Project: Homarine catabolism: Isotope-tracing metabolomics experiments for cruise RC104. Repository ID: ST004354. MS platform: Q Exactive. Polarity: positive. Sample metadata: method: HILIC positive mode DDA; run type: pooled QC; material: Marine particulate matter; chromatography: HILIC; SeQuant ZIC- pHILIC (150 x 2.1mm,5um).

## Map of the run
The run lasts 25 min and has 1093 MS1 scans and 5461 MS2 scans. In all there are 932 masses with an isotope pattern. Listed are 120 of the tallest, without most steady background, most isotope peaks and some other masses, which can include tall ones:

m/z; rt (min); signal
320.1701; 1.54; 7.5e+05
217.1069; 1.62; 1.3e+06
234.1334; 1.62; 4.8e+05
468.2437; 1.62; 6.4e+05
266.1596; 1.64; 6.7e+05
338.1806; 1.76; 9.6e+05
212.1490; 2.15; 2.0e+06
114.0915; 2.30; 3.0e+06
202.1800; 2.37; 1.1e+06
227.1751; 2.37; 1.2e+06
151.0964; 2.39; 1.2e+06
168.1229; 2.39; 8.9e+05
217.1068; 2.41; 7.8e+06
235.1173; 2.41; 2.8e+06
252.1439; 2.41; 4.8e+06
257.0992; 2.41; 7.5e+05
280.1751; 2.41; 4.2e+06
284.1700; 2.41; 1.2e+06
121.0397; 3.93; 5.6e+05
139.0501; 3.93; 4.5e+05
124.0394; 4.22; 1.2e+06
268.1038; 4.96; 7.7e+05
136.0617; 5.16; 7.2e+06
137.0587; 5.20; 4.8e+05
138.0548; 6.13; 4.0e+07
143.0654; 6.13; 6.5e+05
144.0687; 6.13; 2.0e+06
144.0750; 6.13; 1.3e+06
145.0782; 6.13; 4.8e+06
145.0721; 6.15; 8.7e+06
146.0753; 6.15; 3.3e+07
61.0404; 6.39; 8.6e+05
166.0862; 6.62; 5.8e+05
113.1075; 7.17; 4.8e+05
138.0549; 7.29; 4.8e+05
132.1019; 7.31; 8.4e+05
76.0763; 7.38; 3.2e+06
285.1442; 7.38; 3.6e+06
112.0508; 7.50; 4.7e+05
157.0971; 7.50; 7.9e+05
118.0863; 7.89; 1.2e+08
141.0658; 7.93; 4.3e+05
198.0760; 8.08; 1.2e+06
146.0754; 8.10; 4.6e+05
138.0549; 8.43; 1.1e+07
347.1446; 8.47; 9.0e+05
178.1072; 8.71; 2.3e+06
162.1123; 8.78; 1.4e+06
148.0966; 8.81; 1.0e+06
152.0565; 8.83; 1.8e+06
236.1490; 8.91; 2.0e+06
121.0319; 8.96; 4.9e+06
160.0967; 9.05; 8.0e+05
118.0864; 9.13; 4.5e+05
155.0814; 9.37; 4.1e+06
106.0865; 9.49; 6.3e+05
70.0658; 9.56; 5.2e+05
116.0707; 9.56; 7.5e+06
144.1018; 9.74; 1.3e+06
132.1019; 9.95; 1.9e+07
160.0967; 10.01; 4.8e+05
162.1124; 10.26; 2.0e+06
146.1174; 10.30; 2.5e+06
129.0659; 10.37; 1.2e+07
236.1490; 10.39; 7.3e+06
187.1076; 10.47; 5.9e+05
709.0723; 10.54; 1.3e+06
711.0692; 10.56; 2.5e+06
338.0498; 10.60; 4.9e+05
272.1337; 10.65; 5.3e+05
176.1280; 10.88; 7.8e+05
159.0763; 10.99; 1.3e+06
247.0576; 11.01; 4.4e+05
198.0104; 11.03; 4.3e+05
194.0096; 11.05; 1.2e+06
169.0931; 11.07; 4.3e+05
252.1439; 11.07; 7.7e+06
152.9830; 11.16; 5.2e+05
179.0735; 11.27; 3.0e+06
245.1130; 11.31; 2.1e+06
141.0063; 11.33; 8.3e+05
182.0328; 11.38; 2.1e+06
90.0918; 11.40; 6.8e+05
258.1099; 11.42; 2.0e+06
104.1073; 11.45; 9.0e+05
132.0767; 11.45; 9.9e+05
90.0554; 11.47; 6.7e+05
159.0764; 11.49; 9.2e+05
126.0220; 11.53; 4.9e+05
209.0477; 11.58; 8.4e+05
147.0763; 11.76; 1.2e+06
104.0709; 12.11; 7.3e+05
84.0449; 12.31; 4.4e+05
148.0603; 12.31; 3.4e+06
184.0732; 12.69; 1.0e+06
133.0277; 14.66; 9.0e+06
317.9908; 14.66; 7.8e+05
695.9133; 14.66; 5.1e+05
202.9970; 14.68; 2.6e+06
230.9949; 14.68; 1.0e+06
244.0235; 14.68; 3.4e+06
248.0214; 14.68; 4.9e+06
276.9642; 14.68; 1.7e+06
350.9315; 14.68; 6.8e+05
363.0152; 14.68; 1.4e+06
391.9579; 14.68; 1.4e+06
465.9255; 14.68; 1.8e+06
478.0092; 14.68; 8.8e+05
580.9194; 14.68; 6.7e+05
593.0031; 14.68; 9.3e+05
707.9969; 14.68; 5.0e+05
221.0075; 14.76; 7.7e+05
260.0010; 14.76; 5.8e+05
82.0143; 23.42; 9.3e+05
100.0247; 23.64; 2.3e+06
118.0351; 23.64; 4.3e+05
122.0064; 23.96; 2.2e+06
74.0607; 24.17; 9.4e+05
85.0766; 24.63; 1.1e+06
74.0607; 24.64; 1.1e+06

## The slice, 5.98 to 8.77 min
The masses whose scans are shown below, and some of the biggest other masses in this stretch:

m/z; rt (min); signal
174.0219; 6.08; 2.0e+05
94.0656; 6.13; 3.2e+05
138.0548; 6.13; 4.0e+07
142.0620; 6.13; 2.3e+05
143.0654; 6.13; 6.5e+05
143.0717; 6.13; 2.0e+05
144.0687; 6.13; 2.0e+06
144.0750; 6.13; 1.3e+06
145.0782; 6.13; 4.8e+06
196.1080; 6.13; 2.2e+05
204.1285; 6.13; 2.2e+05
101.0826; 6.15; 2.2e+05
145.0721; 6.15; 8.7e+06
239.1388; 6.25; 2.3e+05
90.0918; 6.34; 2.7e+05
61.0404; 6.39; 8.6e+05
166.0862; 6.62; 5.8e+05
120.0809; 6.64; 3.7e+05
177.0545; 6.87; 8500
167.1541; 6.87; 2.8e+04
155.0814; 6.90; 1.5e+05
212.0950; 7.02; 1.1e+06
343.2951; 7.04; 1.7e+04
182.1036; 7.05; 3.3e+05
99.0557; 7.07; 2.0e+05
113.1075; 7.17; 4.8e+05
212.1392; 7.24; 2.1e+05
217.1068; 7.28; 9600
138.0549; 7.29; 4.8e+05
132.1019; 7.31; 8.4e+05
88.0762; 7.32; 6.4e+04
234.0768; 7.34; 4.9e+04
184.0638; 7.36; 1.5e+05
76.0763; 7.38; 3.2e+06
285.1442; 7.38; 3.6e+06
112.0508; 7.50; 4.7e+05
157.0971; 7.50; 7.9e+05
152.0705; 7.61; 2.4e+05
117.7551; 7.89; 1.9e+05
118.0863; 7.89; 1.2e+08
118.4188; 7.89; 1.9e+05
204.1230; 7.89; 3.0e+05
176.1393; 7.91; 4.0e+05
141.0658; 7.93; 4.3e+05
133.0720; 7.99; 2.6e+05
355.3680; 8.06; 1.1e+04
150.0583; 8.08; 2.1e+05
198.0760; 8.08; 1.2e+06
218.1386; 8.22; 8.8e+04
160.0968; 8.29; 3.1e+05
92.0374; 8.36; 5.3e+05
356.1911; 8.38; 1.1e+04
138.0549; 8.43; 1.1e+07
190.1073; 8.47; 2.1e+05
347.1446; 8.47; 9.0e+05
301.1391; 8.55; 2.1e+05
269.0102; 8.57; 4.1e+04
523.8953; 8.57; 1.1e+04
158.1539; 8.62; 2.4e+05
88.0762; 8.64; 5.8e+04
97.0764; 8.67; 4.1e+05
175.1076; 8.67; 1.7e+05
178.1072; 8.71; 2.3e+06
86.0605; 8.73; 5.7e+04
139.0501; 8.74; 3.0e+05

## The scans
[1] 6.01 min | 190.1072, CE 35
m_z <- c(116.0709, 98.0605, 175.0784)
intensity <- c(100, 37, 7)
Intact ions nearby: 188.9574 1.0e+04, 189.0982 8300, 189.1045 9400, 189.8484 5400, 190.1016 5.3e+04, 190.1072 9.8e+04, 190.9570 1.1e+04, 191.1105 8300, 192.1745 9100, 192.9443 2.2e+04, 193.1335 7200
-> Ranked ion formulas (unconfirmed): C8H16NO4+ 0.95. If right, neutral C8H15NO4, [M+H]+. If C8H16NO4+: assigned product ions: 116.0709 C5H10NO2+, 98.0605 C5H8NO+. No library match.

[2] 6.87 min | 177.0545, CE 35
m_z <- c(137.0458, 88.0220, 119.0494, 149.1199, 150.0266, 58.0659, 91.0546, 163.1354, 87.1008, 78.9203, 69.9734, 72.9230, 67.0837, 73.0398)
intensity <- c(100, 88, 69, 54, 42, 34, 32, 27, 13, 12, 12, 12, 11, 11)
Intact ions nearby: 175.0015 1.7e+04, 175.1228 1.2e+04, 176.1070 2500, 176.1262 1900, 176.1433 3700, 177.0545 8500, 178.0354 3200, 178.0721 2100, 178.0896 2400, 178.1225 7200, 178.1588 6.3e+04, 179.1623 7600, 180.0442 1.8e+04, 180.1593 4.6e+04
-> Mass differences fit C3H2O3 to 91.0546. By mass alone: 91.0546 C7H7+, 73.0398 C2H5N2O+. Often a marker: 91.0546 (benzyl or tropylium); isomers are possible. No confident formula. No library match.

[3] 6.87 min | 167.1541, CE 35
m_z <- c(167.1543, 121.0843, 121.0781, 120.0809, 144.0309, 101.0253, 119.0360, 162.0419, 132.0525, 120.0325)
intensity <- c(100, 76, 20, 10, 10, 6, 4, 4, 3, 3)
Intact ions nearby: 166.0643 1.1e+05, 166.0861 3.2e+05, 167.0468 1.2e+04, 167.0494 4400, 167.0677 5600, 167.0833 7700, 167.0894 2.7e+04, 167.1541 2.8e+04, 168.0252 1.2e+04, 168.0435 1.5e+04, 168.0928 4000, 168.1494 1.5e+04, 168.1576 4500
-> Ion formula probably C10H19N2+. The spectrum may be mixed.

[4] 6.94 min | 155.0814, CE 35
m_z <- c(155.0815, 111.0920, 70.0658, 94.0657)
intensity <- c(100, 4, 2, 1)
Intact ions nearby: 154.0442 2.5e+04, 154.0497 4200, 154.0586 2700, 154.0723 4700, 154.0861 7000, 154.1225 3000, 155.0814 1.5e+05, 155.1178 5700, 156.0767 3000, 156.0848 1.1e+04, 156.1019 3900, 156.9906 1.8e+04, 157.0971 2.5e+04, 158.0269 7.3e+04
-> C7H11N2O2+; most likely C7H10N2O2 as [M+H]+. No structure assigned. Estimated probability 0.96.
Peak assignments:
  70.0658 = C4H8N+ (loss of C3H3NO2)
  94.0657 = C6H8N+ (loss of CH3NO2)
  111.0920 = C6H11N2+ (loss of CO2)
  155.0815 = C7H11N2O2+ precursor

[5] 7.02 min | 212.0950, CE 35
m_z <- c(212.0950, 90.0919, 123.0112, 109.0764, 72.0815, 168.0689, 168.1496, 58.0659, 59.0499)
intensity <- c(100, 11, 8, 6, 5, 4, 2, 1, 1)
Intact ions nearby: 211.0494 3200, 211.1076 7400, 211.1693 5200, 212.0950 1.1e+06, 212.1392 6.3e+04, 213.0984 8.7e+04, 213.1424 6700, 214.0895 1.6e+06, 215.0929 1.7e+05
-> Ion formula C7H18NO4S+; adduct and structure open. Estimated probability 1.00. Likely class: Organic sulfonic acids and derivatives.
Peak assignments:
  58.0659 = C3H8N+
  59.0499 = C3H7O+
  72.0815 = C4H10N+
  90.0919 = C4H12NO+
  123.0112 = C3H7O3S+ (loss of C4H11NO)
  168.0689 = C5H14NO3S+ (loss of C2H4O)
  212.0950 = C7H18NO4S+ precursor

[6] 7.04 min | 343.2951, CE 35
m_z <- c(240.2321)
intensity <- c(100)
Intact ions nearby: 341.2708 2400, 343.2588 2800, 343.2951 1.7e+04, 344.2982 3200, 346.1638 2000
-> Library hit: Lauramidopropyl betaine; C19H39N2O3; [M]+; CCCCCCCCCCCC(=O)NCCC[N+](C)(C)CC(=O)O. Chain, branch and double-bond positions are not determined. Class: Carboxylic acids and derivatives.
Peak assignments:
  240.2321 = C15H30NO+

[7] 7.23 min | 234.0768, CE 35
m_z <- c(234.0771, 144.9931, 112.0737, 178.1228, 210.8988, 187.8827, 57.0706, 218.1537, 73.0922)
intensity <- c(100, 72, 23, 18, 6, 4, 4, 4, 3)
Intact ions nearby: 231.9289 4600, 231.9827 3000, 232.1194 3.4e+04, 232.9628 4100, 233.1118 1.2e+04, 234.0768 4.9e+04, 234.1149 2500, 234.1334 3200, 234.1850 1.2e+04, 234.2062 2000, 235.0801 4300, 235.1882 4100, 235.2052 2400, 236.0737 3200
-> [M+Na]+ of C7H17NO4S; best candidate, uncertain: C[N+](C)(CCO)CCCS(=O)(=O)[O-]. Estimated probability 0.53. Likely class: Organic sulfonic acids and derivatives.
Peak assignments:
  57.0706 = C4H9+
  112.0737 = C4H11NNaO+
  144.9931 = C3H6NaO3S+ (loss of C4H11NO)
  234.0771 = C7H17NNaO4S+ precursor
Chance of each structure for C7H17NO4S [M+Na]+:
  53% C[N+](C)(CCO)CCCS(=O)(=O)[O-]
  47% something else

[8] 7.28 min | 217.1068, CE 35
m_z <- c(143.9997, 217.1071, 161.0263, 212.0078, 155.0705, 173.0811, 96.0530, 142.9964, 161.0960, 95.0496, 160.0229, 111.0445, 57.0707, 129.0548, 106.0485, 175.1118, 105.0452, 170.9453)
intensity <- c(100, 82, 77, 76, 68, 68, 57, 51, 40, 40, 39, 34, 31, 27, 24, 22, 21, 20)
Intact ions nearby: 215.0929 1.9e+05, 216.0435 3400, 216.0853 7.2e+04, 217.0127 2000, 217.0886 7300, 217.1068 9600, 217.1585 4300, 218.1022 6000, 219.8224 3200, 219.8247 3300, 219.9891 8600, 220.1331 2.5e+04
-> Ion formula probably C10H17O5+. Some main peaks are unassigned, so the spectrum may be mixed. The spectrum may be mixed.

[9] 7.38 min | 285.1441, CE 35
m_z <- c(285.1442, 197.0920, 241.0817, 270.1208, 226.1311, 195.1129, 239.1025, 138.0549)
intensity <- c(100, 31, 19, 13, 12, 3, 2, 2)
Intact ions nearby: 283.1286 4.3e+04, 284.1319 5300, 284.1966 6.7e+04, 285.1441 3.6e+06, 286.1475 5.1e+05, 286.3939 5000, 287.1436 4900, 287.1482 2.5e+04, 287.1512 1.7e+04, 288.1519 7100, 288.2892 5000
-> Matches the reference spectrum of Palythene. Formula C13H20N2O5, ion [M+H]+, structure CC=CNC1=C(OC)C(=NCC(=O)O)CC(O)(CO)C1. The spectrum does not separate it from CCC=NC1=C(OC)C(=NCC(=O)O)CC(O)(CO)C1. Compound class: Organic acids and derivatives / Carboxylic acids and derivatives.
Peak assignments:
  138.0549 = C7H8NO2+
  195.1129 = C10H15N2O2+ (loss of C3H6O3)
  197.0920 = C9H13N2O3+ (loss of C4H8O2)
  226.1311 = C11H18N2O3+•
  239.1025 = C11H15N2O4+ (loss of C2H6O)
  241.0817 = C10H13N2O5+ (loss of C3H8)
  270.1208 = C12H18N2O5+•
  285.1442 = C13H21N2O5+ precursor

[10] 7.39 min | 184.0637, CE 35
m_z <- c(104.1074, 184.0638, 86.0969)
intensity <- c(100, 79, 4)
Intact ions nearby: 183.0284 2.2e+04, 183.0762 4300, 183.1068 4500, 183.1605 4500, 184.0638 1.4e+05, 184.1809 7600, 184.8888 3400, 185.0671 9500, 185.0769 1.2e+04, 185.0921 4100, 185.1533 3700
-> Ion formula C5H14NO4S+; adduct and structure open. Estimated probability 1.00. Likely class: Organic sulfuric acids and derivatives.
Peak assignments:
  86.0969 = C5H12N+ (loss of H2O4S)
  104.1074 = C5H14NO+ (loss of SO3)
  184.0638 = C5H14NO4S+ precursor

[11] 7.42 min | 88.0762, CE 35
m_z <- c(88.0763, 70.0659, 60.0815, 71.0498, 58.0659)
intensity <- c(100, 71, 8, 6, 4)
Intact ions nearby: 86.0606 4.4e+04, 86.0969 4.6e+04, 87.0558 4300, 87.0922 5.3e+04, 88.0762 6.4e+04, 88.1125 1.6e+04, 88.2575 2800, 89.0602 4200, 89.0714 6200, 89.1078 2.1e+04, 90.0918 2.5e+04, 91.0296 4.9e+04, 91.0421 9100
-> C4H10NO+; most likely C4H9NO as [M+H]+. No structure assigned. Estimated probability 0.80.
Peak assignments:
  58.0659 = C3H8N+ (loss of CH2O)
  60.0815 = C3H10N+ (loss of CO)
  70.0659 = C4H8N+ (loss of H2O)
  71.0498 = C4H7O+ (loss of NH3)
  88.0763 = C4H10NO+ precursor
Chance of each structure for C4H9NO [M+H]+:
  4% 2-methylazetidin-2-ol, CC1(O)CCN1
  4% 3-aminobut-3-en-2-ol, C=C(N)C(C)O
  3% 1-imino-2-methylpropan-2-ol, CC(C)(O)C=N
  89% something else

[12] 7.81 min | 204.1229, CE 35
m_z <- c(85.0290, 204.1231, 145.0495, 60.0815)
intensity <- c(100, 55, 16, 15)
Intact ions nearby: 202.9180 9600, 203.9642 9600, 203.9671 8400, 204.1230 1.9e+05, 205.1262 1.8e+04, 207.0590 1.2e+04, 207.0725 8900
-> Ion formula C9H18NO4+; adduct and structure open. Estimated probability 1.00. Likely class: Carboxylic acids and derivatives.
Peak assignments:
  60.0815 = C3H10N+
  85.0290 = C4H5O2+
  145.0495 = C6H9O4+ (loss of C3H9N)
  204.1231 = C9H18NO4+ precursor

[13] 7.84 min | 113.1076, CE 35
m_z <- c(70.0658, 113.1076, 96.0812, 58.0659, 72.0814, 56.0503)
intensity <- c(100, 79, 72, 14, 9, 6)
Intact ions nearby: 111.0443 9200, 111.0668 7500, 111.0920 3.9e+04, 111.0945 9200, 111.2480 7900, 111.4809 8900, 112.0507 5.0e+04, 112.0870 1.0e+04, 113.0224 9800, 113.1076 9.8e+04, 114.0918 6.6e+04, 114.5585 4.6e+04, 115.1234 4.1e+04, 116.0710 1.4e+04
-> C6H13N2+; most likely C6H12N2 as [M+H]+. No structure assigned. Estimated probability 0.96.
Peak assignments:
  56.0503 = C3H6N+ (loss of C3H7N)
  58.0659 = C3H8N+ (loss of C3H5N)
  70.0658 = C4H8N+ (loss of C2H5N)
  72.0814 = C4H10N+ (loss of C2H3N)
  96.0812 = C6H10N+ (loss of NH3)
  113.1076 = C6H13N2+ precursor

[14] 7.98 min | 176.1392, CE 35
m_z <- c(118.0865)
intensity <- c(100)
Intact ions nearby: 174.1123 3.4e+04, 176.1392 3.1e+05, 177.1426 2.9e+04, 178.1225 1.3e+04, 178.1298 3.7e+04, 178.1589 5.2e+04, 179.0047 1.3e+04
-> Ion formula C7H18N3O2+; adduct and structure open. Estimated probability 0.97.
Peak assignments:
  118.0865 = C5H12NO2+ (loss of C2H6N2)

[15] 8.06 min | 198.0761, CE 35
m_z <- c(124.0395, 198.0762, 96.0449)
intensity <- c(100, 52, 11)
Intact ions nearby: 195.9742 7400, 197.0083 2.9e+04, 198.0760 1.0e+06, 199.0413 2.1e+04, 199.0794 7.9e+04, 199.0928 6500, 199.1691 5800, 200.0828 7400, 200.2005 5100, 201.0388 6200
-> Ion formula C9H12NO4+; adduct and structure open. May be an in-source fragment. Estimated probability 0.99.
Peak assignments:
  96.0449 = C5H6NO+
  124.0395 = C6H6NO2+ (loss of C3H6O2)
  198.0762 = C9H12NO4+ precursor

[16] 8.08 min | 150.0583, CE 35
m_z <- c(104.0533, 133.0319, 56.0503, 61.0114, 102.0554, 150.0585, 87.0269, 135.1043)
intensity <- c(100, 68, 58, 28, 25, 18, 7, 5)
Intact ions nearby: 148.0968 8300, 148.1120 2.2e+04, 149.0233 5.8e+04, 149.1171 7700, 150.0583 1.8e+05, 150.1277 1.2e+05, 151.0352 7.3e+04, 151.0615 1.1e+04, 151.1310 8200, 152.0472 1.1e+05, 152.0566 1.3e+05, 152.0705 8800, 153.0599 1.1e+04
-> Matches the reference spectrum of Methionine. Formula C5H11NO2S, ion [M+H]+, structure CSCCC(N)C(=O)O. (Organic acids and derivatives / Carboxylic acids and derivatives).
Peak assignments:
  56.0503 = C3H6N+ (loss of C2H6O2S)
  61.0114 = C2H5S+ (loss of C3H7NO2)
  87.0269 = C4H7S+ (loss of CH5NO2)
  102.0554 = C4H8NO2+ (loss of CH4S)
  104.0533 = C4H10NS+ (loss of CH2O2)
  133.0319 = C5H9O2S+ (loss of NH3)
  150.0585 = C5H12NO2S+ precursor

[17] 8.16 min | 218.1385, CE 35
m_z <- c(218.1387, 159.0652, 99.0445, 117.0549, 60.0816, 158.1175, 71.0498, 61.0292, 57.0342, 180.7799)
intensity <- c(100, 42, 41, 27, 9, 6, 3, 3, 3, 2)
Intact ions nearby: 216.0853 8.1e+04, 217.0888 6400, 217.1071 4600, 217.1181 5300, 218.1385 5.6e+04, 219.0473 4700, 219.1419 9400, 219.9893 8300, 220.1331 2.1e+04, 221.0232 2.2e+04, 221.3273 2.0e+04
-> C10H20NO4+; most likely C10H20NO4 as [M]+. No structure assigned. Estimated probability 0.82.
Peak assignments:
  57.0342 = C3H5O+
  60.0816 = C3H10N+
  61.0292 = C2H5O2+
  71.0498 = C4H7O+
  99.0445 = C5H7O2+
  117.0549 = C5H9O3+
  158.1175 = C8H16NO2+ (loss of C2H4O2)
  159.0652 = C7H11O4+ (loss of C3H9N)
  218.1387 = C10H20NO4+ precursor

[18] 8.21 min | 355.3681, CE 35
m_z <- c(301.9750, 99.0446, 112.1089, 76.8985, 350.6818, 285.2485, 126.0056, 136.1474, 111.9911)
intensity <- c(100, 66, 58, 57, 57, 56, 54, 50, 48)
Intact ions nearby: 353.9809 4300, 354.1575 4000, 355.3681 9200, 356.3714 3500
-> Ion formula C22H47N2O+; adduct and structure open. This ion alone may not settle the call. Some main peaks are unassigned, so the spectrum may be mixed.

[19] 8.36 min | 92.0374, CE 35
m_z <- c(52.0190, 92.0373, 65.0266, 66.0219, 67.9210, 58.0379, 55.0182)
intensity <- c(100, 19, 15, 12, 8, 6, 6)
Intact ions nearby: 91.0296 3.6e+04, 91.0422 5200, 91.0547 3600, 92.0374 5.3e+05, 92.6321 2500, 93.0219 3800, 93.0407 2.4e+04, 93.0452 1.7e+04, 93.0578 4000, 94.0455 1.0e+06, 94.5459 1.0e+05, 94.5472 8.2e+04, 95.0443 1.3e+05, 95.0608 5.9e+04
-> Mass differences fit HCN to 65.0266. No confident formula. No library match.

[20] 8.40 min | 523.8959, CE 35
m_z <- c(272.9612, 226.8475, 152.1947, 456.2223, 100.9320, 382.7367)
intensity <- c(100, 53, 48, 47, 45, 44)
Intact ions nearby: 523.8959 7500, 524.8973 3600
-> Likely inorganic or metal-containing ion. Estimated probability 0.65.

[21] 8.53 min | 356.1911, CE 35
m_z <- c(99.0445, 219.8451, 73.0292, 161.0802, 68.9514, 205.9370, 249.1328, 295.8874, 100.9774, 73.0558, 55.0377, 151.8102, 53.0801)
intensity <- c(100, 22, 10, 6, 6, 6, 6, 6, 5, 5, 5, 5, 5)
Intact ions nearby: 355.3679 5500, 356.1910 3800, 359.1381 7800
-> C14H30NO9+; most likely C14H26O9 as [M+NH4]+. No structure assigned. Estimated probability 0.91. Likely class: Carboxylic acids and derivatives. A better scan would help confirm this.
Peak assignments:
  73.0292 = C3H5O2+
  99.0445 = C5H7O2+
Chance of each structure for C14H26O9 [M+NH4]+:
  46% O=C(O)CCOCCOCCOCCOCCOCCC(=O)O
  54% something else

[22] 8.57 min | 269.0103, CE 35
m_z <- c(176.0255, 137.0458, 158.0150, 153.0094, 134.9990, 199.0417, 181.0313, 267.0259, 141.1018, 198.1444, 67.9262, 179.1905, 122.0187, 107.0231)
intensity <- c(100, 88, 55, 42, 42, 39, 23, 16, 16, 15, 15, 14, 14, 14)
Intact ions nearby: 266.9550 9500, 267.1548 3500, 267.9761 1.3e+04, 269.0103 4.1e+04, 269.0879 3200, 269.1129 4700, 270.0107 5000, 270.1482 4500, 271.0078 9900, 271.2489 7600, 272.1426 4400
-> Likely metal adduct ion. Estimated probability 0.51.

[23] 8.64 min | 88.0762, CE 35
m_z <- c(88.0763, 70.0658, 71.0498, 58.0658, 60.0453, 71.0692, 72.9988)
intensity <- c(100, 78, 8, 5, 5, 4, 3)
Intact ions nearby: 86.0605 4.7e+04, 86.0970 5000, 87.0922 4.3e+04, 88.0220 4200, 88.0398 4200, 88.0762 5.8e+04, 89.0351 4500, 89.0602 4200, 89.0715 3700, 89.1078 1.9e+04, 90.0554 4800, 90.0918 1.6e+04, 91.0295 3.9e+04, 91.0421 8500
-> C4H10NO+; most likely C4H9NO as [M+H]+. No structure assigned. Estimated probability 0.78.
Peak assignments:
  58.0658 = C3H8N+ (loss of CH2O)
  60.0453 = C2H6NO+ (loss of C2H4)
  70.0658 = C4H8N+ (loss of H2O)
  71.0498 = C4H7O+ (loss of NH3)
  88.0763 = C4H10NO+ precursor
Chance of each structure for C4H9NO [M+H]+:
  4% 2-methylazetidin-2-ol, CC1(O)CCN1
  4% 3-aminobut-3-en-2-ol, C=C(N)C(C)O
  3% 1-imino-2-methylpropan-2-ol, CC(C)(O)C=N
  89% something else

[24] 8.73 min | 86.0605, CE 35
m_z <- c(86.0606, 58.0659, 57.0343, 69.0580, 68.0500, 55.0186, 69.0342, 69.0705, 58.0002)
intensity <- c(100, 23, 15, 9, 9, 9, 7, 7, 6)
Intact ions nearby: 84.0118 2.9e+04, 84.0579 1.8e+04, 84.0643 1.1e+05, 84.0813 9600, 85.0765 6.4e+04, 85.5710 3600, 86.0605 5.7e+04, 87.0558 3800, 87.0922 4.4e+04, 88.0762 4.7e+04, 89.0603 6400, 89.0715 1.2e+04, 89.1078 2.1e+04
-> C4H8NO+; most likely C4H7NO as [M+H]+. No structure assigned. Estimated probability 0.88.
Peak assignments:
  55.0186 = C3H3O+ (loss of CH5N)
  57.0343 = C3H5O+ (loss of CH3N)
  58.0659 = C3H8N+ (loss of CO)
  68.0500 = C4H6N+ (loss of H2O)
  69.0342 = C4H5O+ (loss of NH3)
  86.0606 = C4H8NO+ precursor
Chance of each structure for C4H7NO [M+H]+:
  10% Methacrylamide, C=C(C)C(N)=O
  4% 2-(aminomethyl)prop-2-enal, C=C(C=O)CN
  4% cyclopropanecarboxamide, NC(=O)C1CC1
  4% 3-ethenyloxiran-2-amine, C=CC1OC1N
  78% something else

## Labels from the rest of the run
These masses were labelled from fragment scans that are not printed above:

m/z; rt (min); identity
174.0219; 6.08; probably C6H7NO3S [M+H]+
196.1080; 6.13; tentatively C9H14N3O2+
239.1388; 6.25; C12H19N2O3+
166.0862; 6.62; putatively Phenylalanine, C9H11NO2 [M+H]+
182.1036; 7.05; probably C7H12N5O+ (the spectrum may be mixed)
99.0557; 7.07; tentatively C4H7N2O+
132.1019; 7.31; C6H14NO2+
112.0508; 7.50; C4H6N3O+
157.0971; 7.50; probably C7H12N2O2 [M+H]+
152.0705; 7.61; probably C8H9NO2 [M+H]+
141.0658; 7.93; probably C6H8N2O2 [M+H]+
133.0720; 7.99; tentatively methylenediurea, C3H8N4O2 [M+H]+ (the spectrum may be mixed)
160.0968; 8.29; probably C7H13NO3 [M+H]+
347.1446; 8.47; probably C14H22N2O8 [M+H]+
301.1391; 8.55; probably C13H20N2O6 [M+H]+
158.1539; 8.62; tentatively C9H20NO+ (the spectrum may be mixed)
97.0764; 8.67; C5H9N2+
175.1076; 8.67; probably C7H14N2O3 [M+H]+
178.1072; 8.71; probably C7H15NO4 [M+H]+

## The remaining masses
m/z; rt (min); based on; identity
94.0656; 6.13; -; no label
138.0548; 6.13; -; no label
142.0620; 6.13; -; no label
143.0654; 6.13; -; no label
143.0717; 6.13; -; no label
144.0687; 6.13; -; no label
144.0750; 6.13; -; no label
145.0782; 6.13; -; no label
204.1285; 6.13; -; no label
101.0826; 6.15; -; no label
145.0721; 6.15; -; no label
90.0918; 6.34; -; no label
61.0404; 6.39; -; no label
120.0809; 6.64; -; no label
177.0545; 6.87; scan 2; no label
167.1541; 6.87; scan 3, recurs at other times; tentatively C10H19N2+ (the spectrum may be mixed) (perhaps background, or a peak's tail)
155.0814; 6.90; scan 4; probably C7H10N2O2 [M+H]+
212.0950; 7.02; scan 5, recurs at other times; C7H18NO4S+ (perhaps background, or a peak's tail)
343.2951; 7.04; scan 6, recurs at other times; putatively Lauramidopropyl betaine or an isomer, C19H39N2O3 [M]+, usually a lab contaminant (perhaps background, or a peak's tail)
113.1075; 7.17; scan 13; probably C6H12N2 [M+H]+
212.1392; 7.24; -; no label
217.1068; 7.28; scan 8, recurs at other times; tentatively C10H17O5+ (the spectrum may be mixed) (perhaps background, or a peak's tail)
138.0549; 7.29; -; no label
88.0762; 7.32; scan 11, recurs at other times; probably C4H9NO [M+H]+ (perhaps background, or a peak's tail)
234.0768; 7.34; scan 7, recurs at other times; tentatively C[N+](C)(CCO)CCCS(=O)(=O)[O-], C7H17NO4S [M+Na]+, usually a lab contaminant (perhaps background, or a peak's tail)
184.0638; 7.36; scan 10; C5H14NO4S+
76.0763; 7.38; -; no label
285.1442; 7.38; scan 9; putatively Palythene or an isomer, C13H20N2O5 [M+H]+
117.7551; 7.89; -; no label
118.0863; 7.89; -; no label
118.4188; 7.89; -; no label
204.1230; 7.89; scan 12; C9H18NO4+
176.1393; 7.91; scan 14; C7H18N3O2+
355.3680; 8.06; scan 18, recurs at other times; probably C22H47N2O+ (the spectrum may be mixed) (perhaps background, or a peak's tail)
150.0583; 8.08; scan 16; putatively Methionine, C5H11NO2S [M+H]+
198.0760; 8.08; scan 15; C9H12NO4+
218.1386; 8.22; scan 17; probably C10H20NO4 [M]+
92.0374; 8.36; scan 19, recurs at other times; no label (perhaps background, or a peak's tail)
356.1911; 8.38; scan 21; probably C14H26O9 [M+NH4]+
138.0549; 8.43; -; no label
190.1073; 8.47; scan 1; no label
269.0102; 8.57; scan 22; probably a metal adduct ion
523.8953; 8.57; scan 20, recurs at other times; probably an inorganic or metal-containing ion (perhaps background, or a peak's tail)
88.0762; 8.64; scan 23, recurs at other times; probably C4H9NO [M+H]+ (perhaps background, or a peak's tail)
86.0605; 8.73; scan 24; probably C4H7NO [M+H]+
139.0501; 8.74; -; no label